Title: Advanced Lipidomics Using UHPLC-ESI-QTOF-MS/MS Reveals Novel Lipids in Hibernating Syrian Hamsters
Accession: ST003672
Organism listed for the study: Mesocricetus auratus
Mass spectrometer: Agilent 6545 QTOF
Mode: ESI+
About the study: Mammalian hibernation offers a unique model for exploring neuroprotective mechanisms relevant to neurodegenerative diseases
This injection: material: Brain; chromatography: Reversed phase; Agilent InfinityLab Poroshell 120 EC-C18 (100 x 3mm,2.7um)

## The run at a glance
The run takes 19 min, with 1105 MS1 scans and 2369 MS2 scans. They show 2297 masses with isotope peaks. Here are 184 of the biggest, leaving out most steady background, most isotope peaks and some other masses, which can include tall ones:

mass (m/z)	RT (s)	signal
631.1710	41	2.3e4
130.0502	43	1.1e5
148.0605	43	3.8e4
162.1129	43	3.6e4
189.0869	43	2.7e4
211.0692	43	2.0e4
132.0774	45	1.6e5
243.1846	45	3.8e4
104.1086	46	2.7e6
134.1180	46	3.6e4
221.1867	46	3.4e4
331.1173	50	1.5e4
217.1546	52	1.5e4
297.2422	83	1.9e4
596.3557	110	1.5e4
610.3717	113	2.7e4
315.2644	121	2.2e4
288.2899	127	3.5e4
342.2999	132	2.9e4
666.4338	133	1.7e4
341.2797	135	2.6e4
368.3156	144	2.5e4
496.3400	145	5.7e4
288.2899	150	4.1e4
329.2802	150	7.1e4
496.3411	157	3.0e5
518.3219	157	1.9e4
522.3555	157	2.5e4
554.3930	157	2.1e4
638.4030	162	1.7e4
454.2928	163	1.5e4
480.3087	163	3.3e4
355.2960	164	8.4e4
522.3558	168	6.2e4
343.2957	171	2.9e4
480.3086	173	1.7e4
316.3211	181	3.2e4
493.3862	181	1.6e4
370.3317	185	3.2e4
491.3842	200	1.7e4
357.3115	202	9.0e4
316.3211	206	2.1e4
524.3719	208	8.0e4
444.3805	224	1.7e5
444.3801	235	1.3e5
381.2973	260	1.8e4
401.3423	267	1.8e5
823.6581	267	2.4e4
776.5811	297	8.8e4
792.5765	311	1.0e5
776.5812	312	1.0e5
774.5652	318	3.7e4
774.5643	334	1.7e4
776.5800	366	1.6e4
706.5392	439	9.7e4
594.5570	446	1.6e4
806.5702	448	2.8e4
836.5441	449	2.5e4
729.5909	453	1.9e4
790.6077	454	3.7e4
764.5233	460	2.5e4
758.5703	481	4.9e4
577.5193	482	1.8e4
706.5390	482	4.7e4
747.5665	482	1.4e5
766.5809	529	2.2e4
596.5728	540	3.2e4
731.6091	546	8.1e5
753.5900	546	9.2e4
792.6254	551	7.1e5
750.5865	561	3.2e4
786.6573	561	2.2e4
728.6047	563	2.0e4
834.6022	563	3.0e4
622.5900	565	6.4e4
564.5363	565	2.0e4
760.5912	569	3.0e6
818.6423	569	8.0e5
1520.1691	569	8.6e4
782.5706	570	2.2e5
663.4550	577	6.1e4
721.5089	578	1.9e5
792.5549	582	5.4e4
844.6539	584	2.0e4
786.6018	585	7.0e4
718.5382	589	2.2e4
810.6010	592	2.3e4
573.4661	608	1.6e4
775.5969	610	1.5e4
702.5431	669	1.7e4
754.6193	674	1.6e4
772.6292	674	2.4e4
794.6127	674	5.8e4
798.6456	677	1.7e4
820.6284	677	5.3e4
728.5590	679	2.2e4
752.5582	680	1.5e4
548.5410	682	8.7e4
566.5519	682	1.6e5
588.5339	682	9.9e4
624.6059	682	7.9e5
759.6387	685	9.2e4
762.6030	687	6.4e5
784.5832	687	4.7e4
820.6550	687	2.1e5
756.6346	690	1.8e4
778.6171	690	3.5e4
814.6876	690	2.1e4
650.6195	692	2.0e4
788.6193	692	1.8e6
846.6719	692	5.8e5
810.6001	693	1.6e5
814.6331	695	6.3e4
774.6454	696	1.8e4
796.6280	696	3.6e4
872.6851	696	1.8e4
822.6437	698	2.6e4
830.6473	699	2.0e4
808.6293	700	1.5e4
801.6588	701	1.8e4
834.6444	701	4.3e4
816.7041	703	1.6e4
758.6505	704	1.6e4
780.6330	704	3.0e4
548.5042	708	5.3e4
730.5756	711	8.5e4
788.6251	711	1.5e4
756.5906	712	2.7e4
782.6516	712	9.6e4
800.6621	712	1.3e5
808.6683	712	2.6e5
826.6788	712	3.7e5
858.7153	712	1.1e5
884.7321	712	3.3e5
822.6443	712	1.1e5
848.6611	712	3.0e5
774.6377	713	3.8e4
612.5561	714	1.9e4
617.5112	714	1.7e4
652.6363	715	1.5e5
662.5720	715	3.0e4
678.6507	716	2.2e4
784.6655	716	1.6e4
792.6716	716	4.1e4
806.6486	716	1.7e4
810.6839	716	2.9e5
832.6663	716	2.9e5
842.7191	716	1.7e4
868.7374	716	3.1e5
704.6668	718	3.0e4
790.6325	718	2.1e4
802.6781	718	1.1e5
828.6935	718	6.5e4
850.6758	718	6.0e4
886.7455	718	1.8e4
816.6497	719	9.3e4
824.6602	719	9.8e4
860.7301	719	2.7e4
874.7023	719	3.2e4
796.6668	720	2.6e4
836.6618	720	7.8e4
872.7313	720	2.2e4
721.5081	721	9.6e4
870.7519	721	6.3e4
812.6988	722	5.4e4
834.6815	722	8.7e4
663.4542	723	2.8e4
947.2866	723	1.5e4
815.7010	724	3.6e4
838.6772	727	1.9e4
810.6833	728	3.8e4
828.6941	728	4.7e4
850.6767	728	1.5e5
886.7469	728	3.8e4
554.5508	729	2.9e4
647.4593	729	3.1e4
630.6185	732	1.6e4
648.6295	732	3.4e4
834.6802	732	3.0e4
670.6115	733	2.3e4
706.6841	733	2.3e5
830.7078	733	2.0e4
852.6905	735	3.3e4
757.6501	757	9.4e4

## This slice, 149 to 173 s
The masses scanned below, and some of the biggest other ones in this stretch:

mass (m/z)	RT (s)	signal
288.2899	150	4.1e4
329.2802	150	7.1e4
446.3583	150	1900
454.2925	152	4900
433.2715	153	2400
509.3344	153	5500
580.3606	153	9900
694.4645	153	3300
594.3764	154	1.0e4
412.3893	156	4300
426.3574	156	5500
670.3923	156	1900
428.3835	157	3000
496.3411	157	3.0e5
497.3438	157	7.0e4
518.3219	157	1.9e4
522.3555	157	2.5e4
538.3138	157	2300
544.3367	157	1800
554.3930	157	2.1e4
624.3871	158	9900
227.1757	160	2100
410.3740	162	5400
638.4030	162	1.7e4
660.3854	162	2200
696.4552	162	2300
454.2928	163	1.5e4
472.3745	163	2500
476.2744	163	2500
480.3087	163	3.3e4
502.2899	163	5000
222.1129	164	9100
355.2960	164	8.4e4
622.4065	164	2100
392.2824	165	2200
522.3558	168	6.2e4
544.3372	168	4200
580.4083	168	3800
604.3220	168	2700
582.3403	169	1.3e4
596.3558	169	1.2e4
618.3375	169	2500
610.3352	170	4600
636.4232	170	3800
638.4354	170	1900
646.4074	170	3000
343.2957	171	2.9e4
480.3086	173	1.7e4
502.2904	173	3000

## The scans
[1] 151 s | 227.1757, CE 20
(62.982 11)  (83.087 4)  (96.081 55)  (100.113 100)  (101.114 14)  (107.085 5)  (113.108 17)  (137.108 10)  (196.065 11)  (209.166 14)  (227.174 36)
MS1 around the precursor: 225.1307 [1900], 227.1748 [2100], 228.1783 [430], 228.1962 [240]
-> Best ion formula, uncertain: C12H23N2O2+. Estimated probability 0.76.
Peak assignments:
96.081: C6H10N+ loss of C6H13NO2
100.113: C6H14N+ loss of C6H9NO2
107.085: C8H11+ loss of C4H12N2O2
113.108: C6H13N2+ loss of C6H10O2
137.108: C8H13N2+ loss of C4H10O2
227.174: C12H23N2O2+ (precursor)

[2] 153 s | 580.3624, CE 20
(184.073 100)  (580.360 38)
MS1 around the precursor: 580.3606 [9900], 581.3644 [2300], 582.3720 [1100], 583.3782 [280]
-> Likely formula C28H54NO9P ([M+H]+, ion C28H55NO9P+). Estimated probability 0.91.
Peak assignments:
184.073: C5H15NO4P+
580.360: C28H55NO9P+ (precursor)

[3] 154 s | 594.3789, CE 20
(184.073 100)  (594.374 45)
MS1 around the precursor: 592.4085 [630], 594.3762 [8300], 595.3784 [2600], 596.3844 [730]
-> A weak lead: PC 21:1;O, C29H56NO9P, [M+H]+. Estimated probability 0.54.
Peak assignments:
184.073: C5H15NO4P+
594.374: C29H57NO9P+ (precursor)

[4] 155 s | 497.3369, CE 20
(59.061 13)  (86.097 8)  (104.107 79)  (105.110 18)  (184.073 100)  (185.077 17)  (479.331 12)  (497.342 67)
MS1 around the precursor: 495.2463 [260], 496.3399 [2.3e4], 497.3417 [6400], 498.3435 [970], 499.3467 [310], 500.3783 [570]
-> Candidate ion formulas, none certain: C23H50N2O7P+, score 0.79. Assuming C23H50N2O7P+: assigned product ions: 184.073 C5H15NO4P+, 104.107 C5H14NO+, 86.097 C5H12N+, 59.061 C2H7N2+. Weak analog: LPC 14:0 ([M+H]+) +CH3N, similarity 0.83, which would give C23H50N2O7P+.

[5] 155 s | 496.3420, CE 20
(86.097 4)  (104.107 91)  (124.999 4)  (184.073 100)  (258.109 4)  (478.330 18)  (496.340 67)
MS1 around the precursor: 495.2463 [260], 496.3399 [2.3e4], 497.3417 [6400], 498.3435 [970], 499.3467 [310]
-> LPC 16:0, C24H50NO7P, [M+H]+; lysophosphatidylcholine by its class-specific fragments.
Peak assignments:
104.107: C5H14NO+
184.073: C5H15NO4P+
478.330: C24H49NO6P+ loss of H2O
496.340: C24H51NO7P+ (precursor)

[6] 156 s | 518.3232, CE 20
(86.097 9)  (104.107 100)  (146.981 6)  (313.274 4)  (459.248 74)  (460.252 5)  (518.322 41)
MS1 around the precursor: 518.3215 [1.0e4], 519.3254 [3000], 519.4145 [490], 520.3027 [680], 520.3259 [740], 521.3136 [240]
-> Appears at about the same time as scan 5, and the two masses fit one molecule, C24H50NO7P, as [M+H]+ there and [M+Na]+ here. LPC 16:0, C24H50NO7P, [M+Na]+ (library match). Belongs to lysophosphatidylcholine.
Peak assignments:
86.097: C5H12N+
104.107: C5H14NO+
146.981: C2H5NaO4P+
313.274: C19H37O3+
459.248: C21H41NaO7P+ loss of C3H9N
518.322: C24H50NNaO7P+ (precursor)

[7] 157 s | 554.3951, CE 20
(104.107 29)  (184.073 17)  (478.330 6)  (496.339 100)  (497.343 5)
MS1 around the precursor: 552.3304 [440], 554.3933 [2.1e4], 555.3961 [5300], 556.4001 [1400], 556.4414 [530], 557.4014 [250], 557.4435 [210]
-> Likely formula C26H53N2O7P ([M+NH4]+, ion C26H57N3O7P+). Estimated probability 0.70.
Peak assignments:
104.107: C5H14NO+
184.073: C5H15NO4P+
478.330: C24H49NO6P+ loss of C2H8N2O
496.339: C24H51NO7P+ loss of C2H6N2

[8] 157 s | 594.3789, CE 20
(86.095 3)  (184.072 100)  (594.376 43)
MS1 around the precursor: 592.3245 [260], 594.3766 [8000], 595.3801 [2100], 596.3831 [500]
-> A weak lead: PC 21:1;O, C29H56NO9P, [M+H]+. Estimated probability 0.53.
Peak assignments:
184.072: C5H15NO4P+
594.376: C29H57NO9P+ (precursor)

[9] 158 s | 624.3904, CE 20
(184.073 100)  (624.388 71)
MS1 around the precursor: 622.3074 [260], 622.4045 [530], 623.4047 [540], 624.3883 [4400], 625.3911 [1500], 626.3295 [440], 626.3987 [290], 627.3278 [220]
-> Composition C30H59NO10P+; not identified further. Estimated probability 0.99. Likely class: Glycerophospholipids.
Peak assignments:
184.073: C5H15NO4P+
624.388: C30H59NO10P+ (precursor)

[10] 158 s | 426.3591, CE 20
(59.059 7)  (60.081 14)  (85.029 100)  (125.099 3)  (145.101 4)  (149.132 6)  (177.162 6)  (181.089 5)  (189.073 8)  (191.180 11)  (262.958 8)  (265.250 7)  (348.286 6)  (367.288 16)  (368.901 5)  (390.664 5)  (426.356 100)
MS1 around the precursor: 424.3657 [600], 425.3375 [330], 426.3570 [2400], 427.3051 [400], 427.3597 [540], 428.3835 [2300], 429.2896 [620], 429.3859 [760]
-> Composition C25H48NO4+; not identified further. Estimated probability 0.98.
Peak assignments:
60.081: C3H10N+
85.029: C4H5O2+
149.132: C11H17+
191.180: C14H23+
426.356: C25H48NO4+ (precursor)

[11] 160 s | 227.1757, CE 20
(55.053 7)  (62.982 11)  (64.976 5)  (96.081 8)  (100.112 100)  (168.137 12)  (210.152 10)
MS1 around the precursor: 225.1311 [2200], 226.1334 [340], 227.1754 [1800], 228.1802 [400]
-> Likely formula C12H22N2O2 ([M+H]+, ion C12H23N2O2+). A better scan would help confirm this. Estimated probability 0.71.
Ranked candidates for C12H22N2O2 [M+H]+:
1,8-diazacyclotetradecane-2,7-dione, O=C1CCCCC(=O)NCCCCCCN1 0.30
something else 0.70
Peak assignments:
96.081: C6H10N+ loss of C6H13NO2
100.112: C6H14N+ loss of C6H9NO2

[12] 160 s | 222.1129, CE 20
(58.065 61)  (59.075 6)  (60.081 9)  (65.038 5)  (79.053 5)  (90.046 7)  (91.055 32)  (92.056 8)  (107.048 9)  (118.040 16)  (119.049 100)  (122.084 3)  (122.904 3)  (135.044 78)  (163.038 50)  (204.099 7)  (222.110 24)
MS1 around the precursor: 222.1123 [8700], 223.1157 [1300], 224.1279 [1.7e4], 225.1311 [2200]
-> Composition C12H16NO3+; not identified further. A better scan would help confirm this. Estimated probability 0.98.
Peak assignments:
58.065: C3H8N+ loss of C9H8O3
60.081: C3H10N+ loss of C9H6O3
65.038: C5H5+ loss of C7H11NO3
79.053: C6H7+ loss of C6H9NO3
91.055: C7H7+ loss of C5H9NO3
107.048: C7H7O+ loss of C5H9NO2
118.040: C8H6O+•
119.049: C8H7O+ loss of C4H9NO2
135.044: C8H7O2+ loss of C4H9NO
222.110: C12H16NO3+ (precursor)

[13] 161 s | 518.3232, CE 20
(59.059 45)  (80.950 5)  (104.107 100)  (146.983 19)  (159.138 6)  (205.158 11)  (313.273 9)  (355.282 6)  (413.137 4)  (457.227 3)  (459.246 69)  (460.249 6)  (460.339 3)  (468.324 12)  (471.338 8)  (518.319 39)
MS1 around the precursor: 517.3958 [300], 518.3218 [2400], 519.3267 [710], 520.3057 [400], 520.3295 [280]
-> Appears at about the same time as scan 5, and together they fit one molecule, C24H50NO7P, as [M+H]+ there and [M+Na]+ here. A weak lead: LPC 16:0, C24H50NO7P, [M+Na]+. Estimated probability 0.69.
Peak assignments:
104.107: C5H14NO+
159.138: C9H19O2+
205.158: C14H21O+
313.273: C19H37O3+
355.282: C19H40NaO4+ loss of C5H10NO3P
459.246: C21H41NaO7P+ loss of C3H9N
518.319: C24H50NNaO7P+ (precursor)

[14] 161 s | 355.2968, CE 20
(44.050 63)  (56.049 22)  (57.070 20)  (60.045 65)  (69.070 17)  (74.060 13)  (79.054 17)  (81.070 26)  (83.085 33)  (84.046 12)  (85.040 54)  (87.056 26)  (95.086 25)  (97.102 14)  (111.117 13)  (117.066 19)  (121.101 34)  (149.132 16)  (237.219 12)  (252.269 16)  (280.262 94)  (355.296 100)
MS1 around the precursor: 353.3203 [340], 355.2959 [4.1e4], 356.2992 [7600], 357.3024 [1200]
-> Best ion formula, uncertain: C20H39N2O3+. Estimated probability 0.70.
Peak assignments:
44.050: C2H6N+
56.049: C3H6N+
57.070: C4H9+
69.070: C5H9+
74.060: C3H8NO+
79.054: C6H7+
81.070: C6H9+
83.085: C6H11+
85.040: C3H5N2O+
95.086: C7H11+
97.102: C7H13+
111.117: C8H15+
117.066: C4H9N2O2+
121.101: C9H13+
149.132: C11H17+
252.269: C17H34N+ loss of C3H5NO3
355.296: C20H39N2O3+ (precursor)

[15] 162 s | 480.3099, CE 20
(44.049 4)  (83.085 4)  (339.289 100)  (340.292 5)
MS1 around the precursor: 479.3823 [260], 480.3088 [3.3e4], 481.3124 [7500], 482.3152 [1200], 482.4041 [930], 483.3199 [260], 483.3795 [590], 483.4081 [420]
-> Lipid: LPE 18:1 (C23H46NO7P, [M+H]+).
Peak assignments:
44.049: C2H6N+
339.289: C21H39O3+ loss of C2H8NO4P

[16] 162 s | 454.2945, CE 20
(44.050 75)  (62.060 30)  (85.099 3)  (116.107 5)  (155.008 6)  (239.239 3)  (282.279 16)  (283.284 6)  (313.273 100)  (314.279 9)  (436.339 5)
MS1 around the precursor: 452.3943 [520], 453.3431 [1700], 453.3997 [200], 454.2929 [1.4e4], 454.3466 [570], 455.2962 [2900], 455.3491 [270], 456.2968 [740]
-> [M+H]+ of LPE 16:0, C21H44NO7P (rule-based lipid annotation).
Peak assignments:
44.050: C2H6N+
62.060: C2H8NO+
116.107: C6H14NO+
282.279: C18H36NO+ loss of C3H9O6P
313.273: C19H37O3+ loss of C2H8NO4P

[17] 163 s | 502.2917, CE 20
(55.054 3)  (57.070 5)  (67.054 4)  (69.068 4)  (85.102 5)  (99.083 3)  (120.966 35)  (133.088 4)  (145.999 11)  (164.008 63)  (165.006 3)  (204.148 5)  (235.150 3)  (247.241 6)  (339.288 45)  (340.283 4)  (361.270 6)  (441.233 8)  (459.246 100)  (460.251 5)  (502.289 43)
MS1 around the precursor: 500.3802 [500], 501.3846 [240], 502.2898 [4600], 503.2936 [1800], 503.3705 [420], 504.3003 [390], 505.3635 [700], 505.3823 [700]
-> Comes out with scan 15, and together they fit one molecule, C23H46NO7P, as [M+H]+ there and [M+Na]+ here. Tentative: LPE 18:1 (C23H46NO7P, [M+Na]+). The chain is known only by its carbons and double bonds. (lysophosphatidylethanolamine).
Peak assignments:
164.008: C2H8NNaO4P+
361.270: C21H38NaO3+ loss of C2H8NO4P
459.246: C21H41NaO7P+ loss of C2H5N
502.289: C23H46NNaO7P+ (precursor)

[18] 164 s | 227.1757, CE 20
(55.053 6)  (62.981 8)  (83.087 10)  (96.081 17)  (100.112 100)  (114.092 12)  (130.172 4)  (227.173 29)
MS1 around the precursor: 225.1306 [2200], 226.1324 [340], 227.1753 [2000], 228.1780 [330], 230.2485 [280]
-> Best ion formula, uncertain: C12H23N2O2+. This spectrum alone may not be enough to confirm it. Estimated probability 0.64.
Peak assignments:
96.081: C6H10N+ loss of C6H13NO2
100.112: C6H14N+ loss of C6H9NO2
227.173: C12H23N2O2+ (precursor)

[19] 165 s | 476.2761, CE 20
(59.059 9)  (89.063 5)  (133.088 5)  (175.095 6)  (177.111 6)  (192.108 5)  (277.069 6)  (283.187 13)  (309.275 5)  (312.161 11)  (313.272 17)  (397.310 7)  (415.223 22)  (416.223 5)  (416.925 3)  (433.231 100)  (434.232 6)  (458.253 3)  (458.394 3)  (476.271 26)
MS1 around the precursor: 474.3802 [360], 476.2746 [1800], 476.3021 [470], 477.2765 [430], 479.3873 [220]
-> Appears at about the same time as scan 16, and the two masses fit one molecule, C21H44NO7P, as [M+H]+ there and [M+Na]+ here. A weak lead: LPE 16:0, C21H44NO7P, [M+Na]+. Estimated probability 0.57.
Peak assignments:
175.095: C8H15O4+
177.111: C8H17O4+
283.187: C14H28NaO4+ loss of C7H16NO3P
309.275: C18H38NaO2+ loss of C3H6NO5P
415.223: C19H37NaO6P+ loss of C2H7NO
433.231: C19H39NaO7P+ loss of C2H5N
476.271: C21H44NNaO7P+ (precursor)

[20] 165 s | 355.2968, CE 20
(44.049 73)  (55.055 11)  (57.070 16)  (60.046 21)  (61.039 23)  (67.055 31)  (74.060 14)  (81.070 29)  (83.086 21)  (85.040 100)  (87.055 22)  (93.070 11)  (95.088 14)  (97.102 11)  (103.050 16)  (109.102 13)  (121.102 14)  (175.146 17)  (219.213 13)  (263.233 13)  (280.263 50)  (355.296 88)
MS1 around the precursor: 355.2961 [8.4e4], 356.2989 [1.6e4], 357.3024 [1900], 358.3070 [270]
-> Best ion formula, uncertain: C20H39N2O3+. Estimated probability 0.70.
Peak assignments:
44.049: C2H6N+
57.070: C4H9+
67.055: C5H7+
74.060: C3H8NO+
81.070: C6H9+
83.086: C6H11+
85.040: C3H5N2O+
87.055: C3H7N2O+
93.070: C7H9+
97.102: C7H13+
103.050: C3H7N2O2+
263.233: C13H31N2O3+ loss of C7H8
280.263: C18H34NO+ loss of C2H5NO2
355.296: C20H39N2O3+ (precursor)

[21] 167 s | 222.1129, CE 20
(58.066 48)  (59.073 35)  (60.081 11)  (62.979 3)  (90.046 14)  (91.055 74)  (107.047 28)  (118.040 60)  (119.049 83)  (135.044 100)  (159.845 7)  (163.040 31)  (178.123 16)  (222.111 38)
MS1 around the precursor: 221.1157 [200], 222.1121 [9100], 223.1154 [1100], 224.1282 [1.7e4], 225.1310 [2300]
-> Composition C12H16NO3+; not identified further. A better scan would help confirm this. Estimated probability 0.98.
Peak assignments:
58.066: C3H8N+ loss of C9H8O3
60.081: C3H10N+ loss of C9H6O3
90.046: C7H6+•
91.055: C7H7+ loss of C5H9NO3
119.049: C8H7O+ loss of C4H9NO2
135.044: C8H7O2+ loss of C4H9NO
163.040: C9H7O3+ loss of C3H9N
178.123: C11H16NO+ loss of CO2
222.111: C12H16NO3+ (precursor)

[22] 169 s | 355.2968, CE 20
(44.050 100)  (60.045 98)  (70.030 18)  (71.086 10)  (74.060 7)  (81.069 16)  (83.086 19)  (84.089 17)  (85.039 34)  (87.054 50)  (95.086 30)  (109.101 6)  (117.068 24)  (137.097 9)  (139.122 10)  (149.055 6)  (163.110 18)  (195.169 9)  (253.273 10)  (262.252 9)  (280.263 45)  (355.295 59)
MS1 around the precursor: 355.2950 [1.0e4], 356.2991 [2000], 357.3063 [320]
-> Neutral losses: C2H5NO2 to 280.263. By mass alone: 109.101 C8H13+, 95.086 C7H11+, 85.039 C3H5N2O+, 83.086 C6H11+, 74.060 C3H8NO+, 60.045 C2H6NO+.

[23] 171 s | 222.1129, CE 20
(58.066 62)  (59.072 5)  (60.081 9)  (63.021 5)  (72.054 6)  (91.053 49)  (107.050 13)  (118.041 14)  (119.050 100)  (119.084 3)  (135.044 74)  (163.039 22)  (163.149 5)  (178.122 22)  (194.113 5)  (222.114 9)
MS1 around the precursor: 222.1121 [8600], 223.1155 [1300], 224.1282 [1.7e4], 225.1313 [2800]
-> Composition C12H16NO3+; not identified further. A better scan would help confirm this. Estimated probability 0.98.
Peak assignments:
58.066: C3H8N+ loss of C9H8O3
60.081: C3H10N+ loss of C9H6O3
107.050: C7H7O+ loss of C5H9NO2
118.041: C8H6O+•
119.050: C8H7O+ loss of C4H9NO2
135.044: C8H7O2+ loss of C4H9NO
163.039: C9H7O3+ loss of C3H9N
178.122: C11H16NO+ loss of CO2
222.114: C12H16NO3+ (precursor)

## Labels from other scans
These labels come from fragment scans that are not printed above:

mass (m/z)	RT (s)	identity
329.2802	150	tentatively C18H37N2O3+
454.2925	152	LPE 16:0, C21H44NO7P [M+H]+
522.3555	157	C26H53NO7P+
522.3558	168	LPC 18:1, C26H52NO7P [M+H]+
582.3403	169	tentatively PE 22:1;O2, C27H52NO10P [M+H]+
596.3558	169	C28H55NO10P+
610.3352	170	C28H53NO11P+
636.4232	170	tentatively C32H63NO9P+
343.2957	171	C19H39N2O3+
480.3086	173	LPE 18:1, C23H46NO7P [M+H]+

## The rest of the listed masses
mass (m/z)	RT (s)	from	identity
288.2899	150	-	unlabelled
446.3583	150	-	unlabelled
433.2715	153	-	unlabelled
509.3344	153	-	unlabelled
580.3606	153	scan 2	probably C28H54NO9P [M+H]+
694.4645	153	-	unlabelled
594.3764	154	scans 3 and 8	tentatively PC 21:1;O, C29H56NO9P [M+H]+
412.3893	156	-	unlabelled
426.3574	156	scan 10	C25H48NO4+
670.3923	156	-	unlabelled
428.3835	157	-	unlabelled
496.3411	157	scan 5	LPC 16:0, C24H50NO7P [M+H]+
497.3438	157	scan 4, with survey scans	probably an isotope peak of 496.3411
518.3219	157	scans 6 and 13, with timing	probably [M+Na]+ of the molecule that gives 496.3411 (LPC 16:0)
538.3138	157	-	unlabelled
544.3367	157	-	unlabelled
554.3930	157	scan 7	probably C26H53N2O7P [M+NH4]+
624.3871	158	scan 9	C30H59NO10P+
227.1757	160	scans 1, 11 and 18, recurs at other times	probably C12H22N2O2 [M+H]+ (perhaps background, or a peak's tail)
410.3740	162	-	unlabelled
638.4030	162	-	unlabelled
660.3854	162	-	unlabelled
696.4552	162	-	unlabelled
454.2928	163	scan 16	LPE 16:0, C21H44NO7P [M+H]+
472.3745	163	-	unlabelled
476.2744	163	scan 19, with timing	probably [M+Na]+ of the molecule that gives 454.2928 (LPE 16:0)
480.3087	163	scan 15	LPE 18:1, C23H46NO7P [M+H]+
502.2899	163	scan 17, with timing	probably [M+Na]+ of the molecule that gives 480.3087 (LPE 18:1)
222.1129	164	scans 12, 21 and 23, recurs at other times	probably C12H16NO3+ (perhaps background, or a peak's tail)
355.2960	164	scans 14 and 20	tentatively C20H39N2O3+
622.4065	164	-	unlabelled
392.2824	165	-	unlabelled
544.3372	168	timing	probably [M+Na]+ of the molecule that gives 522.3558 (LPC 18:1)
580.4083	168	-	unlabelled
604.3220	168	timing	probably [M+Na]+ of the molecule that gives 582.3403 (tentatively PE 22:1;O2)
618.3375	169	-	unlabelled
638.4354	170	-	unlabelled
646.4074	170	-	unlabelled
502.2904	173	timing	probably [M+Na]+ of the molecule that gives 480.3086 (LPE 18:1)

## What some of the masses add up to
- At 157 s, 2 masses probably come from one molecule, LPC 16:0 (C24H50NO7P): 496.3411 [M+H]+ and 518.3219 [M+Na]+.
- At 163 s, 2 masses probably come from one molecule, LPE 18:1 (C23H46NO7P): 480.3087 [M+H]+ and 502.2899 [M+Na]+.
- At 163 s, 2 masses probably come from one molecule, LPE 16:0 (C21H44NO7P): 454.2928 [M+H]+ and 476.2744 [M+Na]+.
- At 168 s, 2 masses probably come from one molecule, LPC 18:1 (C26H52NO7P): 522.3558 [M+H]+ and 544.3372 [M+Na]+.
- At 169 s, 2 masses probably come from one molecule, tentatively PE 22:1;O2 (C27H52NO10P): 582.3403 [M+H]+ and 604.3220 [M+Na]+.
- At 173 s, 2 masses probably come from one molecule, LPE 18:1 (C23H46NO7P): 480.3086 [M+H]+ and 502.2904 [M+Na]+.